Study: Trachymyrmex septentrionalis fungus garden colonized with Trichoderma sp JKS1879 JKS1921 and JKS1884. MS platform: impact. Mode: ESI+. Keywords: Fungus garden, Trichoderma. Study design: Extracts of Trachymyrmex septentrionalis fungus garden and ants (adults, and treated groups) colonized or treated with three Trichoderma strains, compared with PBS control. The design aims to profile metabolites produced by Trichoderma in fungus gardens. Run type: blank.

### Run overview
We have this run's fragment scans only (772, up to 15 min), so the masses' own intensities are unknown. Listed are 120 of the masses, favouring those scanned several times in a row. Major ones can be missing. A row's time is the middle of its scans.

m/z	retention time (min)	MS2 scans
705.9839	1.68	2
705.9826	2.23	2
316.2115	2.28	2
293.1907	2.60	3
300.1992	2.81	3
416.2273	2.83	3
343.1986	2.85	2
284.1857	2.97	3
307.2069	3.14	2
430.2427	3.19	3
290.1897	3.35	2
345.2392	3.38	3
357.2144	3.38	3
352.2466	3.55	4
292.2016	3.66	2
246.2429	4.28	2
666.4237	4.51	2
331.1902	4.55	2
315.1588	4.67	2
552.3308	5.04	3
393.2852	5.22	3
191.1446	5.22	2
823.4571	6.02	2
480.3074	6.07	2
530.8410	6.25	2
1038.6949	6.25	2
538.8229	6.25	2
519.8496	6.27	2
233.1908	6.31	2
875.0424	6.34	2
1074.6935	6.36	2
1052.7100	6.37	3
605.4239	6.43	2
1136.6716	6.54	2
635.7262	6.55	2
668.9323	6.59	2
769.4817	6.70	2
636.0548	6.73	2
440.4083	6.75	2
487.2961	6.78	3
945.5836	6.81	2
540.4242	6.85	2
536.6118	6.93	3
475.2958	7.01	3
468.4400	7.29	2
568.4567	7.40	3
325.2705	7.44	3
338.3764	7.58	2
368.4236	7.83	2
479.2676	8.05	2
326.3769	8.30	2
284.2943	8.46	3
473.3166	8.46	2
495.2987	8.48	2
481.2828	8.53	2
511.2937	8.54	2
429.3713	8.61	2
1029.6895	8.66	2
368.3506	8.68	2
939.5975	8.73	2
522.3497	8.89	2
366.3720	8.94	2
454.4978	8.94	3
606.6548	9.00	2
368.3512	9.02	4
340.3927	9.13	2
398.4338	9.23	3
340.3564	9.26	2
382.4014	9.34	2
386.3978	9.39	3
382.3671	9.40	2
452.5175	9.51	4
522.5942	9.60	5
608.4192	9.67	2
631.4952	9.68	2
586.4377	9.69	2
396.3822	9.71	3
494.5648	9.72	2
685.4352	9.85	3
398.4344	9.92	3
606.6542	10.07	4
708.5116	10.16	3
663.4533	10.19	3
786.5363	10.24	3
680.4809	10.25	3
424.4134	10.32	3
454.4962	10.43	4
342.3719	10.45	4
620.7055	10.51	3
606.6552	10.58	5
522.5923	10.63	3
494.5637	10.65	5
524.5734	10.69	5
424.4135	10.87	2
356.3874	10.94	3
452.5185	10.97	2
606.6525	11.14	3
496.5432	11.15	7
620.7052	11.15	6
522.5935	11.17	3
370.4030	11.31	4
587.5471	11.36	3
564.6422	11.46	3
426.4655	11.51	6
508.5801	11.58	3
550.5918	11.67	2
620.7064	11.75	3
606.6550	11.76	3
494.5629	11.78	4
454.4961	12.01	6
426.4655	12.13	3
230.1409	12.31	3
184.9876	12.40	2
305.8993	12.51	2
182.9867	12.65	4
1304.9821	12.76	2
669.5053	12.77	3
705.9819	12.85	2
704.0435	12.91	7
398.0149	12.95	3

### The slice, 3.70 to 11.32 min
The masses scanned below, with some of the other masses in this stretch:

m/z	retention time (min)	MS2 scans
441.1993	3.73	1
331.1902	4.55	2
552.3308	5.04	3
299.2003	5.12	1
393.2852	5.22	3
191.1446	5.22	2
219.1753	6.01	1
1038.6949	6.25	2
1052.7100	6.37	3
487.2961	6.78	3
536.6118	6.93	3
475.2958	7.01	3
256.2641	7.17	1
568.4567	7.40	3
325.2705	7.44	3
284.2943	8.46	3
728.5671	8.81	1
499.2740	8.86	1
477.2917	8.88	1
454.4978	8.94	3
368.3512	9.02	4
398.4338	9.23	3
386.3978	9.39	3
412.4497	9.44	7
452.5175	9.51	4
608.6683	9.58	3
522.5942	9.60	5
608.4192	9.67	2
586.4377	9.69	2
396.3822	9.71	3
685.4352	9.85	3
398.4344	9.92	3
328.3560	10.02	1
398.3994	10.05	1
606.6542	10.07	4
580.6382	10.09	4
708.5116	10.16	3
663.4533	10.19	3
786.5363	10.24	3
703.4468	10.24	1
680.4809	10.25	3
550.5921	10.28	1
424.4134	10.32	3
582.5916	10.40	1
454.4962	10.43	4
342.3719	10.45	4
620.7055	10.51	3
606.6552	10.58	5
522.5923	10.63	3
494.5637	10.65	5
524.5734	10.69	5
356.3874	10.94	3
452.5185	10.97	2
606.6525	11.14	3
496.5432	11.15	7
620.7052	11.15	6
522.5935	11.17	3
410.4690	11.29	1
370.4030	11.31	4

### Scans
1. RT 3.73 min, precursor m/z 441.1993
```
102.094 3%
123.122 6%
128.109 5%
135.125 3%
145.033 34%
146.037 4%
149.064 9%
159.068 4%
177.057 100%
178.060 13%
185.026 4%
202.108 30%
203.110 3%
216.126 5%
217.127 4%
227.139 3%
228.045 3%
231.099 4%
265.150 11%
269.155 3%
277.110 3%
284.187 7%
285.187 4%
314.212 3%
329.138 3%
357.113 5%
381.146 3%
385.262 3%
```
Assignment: Likely Diferuloyl putrescine, COc1cc(C=CC(=O)NCCCCNC(=O)C=Cc2ccc(O)c(OC)c2)ccc1O (C24H28N2O6, [M+H]+). Likely class: Cinnamic acids and derivatives.
Structure candidates for C24H28N2O6 [M+H]+, most likely first:
  Diferuloyl putrescine, COc1cc(C=CC(=O)NCCCCNC(=O)C=Cc2ccc(O)c(OC)c2)ccc1O 79%
  other 21%
Fragment ions:
  128.109 = C7H14NO+
  177.057 = C10H9O3+ feruloyl acylium
  202.108 = C9H16NO4+
  216.126 = C10H18NO4+
  265.150 = C18H19NO+•
  285.187 = C19H25O2+
  357.113 = C18H17N2O6+

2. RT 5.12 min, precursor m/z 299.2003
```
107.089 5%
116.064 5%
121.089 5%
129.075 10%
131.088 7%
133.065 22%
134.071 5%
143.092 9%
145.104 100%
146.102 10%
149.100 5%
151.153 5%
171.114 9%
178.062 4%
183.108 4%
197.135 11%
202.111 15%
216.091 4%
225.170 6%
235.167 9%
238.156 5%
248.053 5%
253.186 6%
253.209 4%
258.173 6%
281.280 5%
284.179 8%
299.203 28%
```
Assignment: Best ion formula, uncertain: C20H27O2+. Some main peaks are unassigned, so the spectrum may be mixed.

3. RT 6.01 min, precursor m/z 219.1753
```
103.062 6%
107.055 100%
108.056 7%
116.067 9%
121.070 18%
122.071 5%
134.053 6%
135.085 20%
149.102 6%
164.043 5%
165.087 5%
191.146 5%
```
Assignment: Best ion formula, uncertain: C15H23O+. May be an in-source fragment. Some main peaks are unassigned, so the spectrum may be mixed.

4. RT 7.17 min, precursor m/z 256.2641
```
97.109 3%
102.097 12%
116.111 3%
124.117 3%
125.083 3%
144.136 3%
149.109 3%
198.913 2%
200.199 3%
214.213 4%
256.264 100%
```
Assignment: Best ion formula, uncertain: C16H34NO+. This scan alone may not settle the call.

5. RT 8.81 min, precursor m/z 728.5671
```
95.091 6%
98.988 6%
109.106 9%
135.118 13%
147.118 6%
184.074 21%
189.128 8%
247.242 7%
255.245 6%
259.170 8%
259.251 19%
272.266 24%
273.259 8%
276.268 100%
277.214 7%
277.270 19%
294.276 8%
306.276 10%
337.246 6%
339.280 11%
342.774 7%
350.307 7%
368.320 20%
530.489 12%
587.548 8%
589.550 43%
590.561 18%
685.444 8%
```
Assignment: Best ion formula, uncertain: C41H78NO9+.

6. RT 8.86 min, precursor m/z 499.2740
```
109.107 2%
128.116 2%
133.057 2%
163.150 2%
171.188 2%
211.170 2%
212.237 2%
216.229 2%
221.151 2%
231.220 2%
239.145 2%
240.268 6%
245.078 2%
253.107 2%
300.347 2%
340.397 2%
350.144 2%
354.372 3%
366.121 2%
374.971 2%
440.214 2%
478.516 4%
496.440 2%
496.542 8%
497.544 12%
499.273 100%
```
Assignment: Fragments with one fitting formula: 171.188 C10H23N2+, 163.150 C12H19+.

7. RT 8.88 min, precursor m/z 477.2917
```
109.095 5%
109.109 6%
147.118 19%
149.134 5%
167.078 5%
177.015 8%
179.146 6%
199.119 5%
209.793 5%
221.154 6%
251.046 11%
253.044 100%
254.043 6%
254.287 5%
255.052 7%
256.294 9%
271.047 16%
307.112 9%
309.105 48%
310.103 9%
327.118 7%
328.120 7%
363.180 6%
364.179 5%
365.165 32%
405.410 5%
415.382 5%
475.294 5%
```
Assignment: Fragments with one fitting formula: 149.134 C11H17+, 147.118 C11H15+.

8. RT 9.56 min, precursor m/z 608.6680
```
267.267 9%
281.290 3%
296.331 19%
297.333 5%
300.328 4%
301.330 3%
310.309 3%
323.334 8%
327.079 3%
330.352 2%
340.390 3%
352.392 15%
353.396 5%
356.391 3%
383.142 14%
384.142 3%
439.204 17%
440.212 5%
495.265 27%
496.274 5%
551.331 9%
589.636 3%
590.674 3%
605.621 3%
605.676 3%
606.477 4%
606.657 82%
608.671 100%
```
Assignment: Best ion formula, uncertain: C41H86NO+.

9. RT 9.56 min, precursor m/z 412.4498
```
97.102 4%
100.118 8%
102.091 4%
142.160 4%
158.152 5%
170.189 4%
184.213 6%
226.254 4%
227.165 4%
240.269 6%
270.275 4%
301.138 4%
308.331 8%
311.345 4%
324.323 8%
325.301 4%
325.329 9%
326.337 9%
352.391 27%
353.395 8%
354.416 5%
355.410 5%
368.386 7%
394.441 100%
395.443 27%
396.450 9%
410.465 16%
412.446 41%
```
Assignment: Best ion formula, uncertain: C27H58NO+.
Fragment ions:
  142.160 = C9H20N+
  240.269 = C16H34N+
  394.441 = C27H56N+

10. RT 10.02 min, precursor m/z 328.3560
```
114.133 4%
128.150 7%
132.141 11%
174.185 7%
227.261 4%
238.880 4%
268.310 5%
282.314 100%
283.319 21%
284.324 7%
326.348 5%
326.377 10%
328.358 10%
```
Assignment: Best ion formula, uncertain: C21H46NO+. This spectrum alone may not be enough to confirm it.

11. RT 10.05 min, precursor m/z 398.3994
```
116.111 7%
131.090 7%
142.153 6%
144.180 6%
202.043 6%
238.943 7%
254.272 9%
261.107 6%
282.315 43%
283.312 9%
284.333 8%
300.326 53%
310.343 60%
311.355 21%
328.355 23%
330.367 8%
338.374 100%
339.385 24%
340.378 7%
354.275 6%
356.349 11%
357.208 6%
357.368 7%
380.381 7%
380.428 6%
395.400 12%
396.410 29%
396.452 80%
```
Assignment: Best ion formula, uncertain: C25H52NO2+. This scan alone may not settle the call. Some main peaks are unassigned, so the spectrum may be mixed.

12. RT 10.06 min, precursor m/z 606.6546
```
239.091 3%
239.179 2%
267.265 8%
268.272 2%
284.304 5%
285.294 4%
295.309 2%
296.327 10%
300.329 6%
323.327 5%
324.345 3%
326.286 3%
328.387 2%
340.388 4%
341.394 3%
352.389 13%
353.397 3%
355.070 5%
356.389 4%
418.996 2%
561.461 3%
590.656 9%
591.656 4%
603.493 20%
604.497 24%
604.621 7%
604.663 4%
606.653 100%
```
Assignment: Reads as siloxane background ion. This scan alone may not settle the call.

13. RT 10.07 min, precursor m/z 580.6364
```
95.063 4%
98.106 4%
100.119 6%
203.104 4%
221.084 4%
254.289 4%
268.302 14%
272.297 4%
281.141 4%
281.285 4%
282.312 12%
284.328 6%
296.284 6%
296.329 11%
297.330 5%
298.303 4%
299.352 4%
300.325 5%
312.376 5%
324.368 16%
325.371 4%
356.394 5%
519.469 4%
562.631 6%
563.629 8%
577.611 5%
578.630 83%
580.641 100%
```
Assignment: Best ion formula, uncertain: C39H82NO+.

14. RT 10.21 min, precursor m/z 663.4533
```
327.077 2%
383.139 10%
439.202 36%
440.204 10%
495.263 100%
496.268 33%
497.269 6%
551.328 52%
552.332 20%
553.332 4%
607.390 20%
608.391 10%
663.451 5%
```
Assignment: Tris(2,4-di-tert-butylphenyl)phosphate, C42H63O4P, [M+H]+, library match (level 2). SMILES c1(OP(=O)(Oc2ccc(C(C)(C)C)cc2C(C)(C)C)Oc2ccc(C(C)(C)C)cc2C(C)(C)C)ccc(C(C)(C)C)cc1C(C)(C)C. Compound class: Organic acids and derivatives / Organic phosphoric acids and derivatives.
Fragment ions:
  327.077 = C18H16O4P+
  551.328 = C34H48O4P+
  607.390 = C38H56O4P+
  663.451 = precursor

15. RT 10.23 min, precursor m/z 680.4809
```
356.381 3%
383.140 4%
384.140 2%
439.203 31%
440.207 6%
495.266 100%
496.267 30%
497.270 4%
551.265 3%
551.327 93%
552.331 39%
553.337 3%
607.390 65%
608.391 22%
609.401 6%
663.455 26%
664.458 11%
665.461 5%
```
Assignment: Elutes with scan 14, and together they fit one molecule, C42H63O4P, as [M+H]+ there and [M+NH4]+ here. The ion is then C42H67NO4P+.
Fragment ions:
  439.203 = C26H32O4P+
  495.266 = C30H40O4P+
  551.327 = C34H48O4P+
  607.390 = C38H56O4P+
  663.455 = C42H64O4P+

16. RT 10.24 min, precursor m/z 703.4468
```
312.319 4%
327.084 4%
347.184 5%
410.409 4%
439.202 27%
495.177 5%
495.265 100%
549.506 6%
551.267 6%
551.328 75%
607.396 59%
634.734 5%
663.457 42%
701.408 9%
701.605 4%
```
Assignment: Best ion formula, uncertain: C42H65NaO5P+.
Fragment ions:
  549.506 = C39H65O+

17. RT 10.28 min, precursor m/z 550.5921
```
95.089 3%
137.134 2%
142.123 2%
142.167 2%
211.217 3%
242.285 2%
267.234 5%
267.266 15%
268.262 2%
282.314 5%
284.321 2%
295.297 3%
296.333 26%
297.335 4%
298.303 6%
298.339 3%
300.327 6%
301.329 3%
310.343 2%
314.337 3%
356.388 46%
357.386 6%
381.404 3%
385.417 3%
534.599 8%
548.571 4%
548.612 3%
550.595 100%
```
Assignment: Best ion formula, uncertain: C37H76NO+.
Fragment ions:
  137.134 = C10H17+
  142.123 = C8H16NO+
  242.285 = C16H36N+
  296.333 = C20H42N+
  300.327 = C19H42NO+
  356.388 = C23H50NO+
  550.595 = precursor

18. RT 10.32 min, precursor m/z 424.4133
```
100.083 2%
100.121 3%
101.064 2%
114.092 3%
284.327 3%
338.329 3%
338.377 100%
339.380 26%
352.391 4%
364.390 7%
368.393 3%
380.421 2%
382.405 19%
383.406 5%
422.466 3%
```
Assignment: Best ion formula, uncertain: C27H54NO2+. This scan alone may not settle the call.

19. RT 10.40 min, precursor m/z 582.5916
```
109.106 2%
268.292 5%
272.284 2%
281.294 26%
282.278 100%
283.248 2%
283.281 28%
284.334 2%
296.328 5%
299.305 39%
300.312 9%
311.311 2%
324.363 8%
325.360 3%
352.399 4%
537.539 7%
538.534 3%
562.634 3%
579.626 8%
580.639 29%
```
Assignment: Best ion formula, uncertain: C36H76N3O2+. This scan alone may not settle the call.

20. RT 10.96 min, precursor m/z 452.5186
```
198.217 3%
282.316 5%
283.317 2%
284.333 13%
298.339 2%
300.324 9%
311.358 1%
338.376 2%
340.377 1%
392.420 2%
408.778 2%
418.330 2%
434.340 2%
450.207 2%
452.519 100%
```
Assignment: The ion is C31H66N+.

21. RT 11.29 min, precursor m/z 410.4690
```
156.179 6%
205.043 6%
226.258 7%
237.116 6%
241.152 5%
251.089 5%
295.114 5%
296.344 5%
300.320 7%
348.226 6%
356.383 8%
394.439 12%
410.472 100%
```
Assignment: Best ion formula, uncertain: C28H60N+. This scan alone may not settle the call.

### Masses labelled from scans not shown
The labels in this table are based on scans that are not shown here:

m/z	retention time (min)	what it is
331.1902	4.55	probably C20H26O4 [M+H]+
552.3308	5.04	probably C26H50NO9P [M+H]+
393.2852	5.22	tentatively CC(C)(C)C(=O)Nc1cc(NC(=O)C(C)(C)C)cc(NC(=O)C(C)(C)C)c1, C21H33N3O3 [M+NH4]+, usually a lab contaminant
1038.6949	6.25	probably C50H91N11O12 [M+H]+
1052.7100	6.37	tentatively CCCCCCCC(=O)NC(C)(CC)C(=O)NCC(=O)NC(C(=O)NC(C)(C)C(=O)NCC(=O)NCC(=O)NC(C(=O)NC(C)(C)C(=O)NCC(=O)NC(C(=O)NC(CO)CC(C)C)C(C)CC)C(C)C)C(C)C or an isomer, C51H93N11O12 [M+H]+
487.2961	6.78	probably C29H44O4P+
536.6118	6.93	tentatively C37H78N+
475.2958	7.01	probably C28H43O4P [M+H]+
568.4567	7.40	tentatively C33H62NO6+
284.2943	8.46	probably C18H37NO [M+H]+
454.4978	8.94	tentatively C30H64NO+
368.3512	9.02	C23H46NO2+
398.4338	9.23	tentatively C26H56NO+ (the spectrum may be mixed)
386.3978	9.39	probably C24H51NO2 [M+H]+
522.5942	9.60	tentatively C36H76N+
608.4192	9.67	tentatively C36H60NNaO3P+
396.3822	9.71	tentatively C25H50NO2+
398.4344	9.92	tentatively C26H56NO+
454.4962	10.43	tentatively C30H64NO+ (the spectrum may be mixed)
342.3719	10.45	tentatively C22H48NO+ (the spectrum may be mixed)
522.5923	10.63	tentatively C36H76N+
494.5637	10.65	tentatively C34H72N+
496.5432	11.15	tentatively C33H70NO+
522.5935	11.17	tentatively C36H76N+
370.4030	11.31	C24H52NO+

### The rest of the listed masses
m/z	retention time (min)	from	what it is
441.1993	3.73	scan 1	likely Diferuloyl putrescine, C24H28N2O6 [M+H]+
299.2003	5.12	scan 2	tentatively C20H27O2+ (the spectrum may be mixed)
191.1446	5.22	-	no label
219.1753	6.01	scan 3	tentatively C15H23O+ (the spectrum may be mixed)
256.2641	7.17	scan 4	tentatively C16H34NO+
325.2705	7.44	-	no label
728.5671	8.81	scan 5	tentatively C41H78NO9+
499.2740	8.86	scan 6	no label
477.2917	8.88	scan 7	no label
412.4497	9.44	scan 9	tentatively C27H58NO+
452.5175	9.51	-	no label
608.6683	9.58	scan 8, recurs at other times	tentatively C41H86NO+ (perhaps background, or a peak's tail)
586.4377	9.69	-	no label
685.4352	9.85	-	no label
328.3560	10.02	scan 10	tentatively C21H46NO+
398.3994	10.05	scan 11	tentatively C25H52NO2+ (the spectrum may be mixed)
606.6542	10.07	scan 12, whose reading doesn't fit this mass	no label
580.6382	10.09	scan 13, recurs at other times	tentatively C39H82NO+ (perhaps background, or a peak's tail)
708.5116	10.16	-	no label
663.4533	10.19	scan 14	putatively Tris(2,4-di-tert-butylphenyl)phosphate, C42H63O4P [M+H]+, usually a lab contaminant
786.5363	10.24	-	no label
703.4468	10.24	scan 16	tentatively C42H65NaO5P+
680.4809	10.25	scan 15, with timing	probably [M+NH4]+ of the molecule that gives 663.4533 (putatively Tris(2,4-di-tert-butylphenyl)phosphate), usually a lab contaminant
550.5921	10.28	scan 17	tentatively C37H76NO+
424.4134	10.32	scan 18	tentatively C27H54NO2+
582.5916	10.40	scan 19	tentatively C36H76N3O2+
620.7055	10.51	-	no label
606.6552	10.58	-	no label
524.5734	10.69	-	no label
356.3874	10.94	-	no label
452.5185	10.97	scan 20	probably C31H66N+
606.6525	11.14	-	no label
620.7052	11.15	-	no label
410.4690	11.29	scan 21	tentatively C28H60N+

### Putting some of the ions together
- At 10.19 min, 2 masses probably come from one molecule, putatively Tris(2,4-di-tert-butylphenyl)phosphate (C42H63O4P), usually a lab contaminant: 663.4533 [M+H]+ and 680.4809 [M+NH4]+.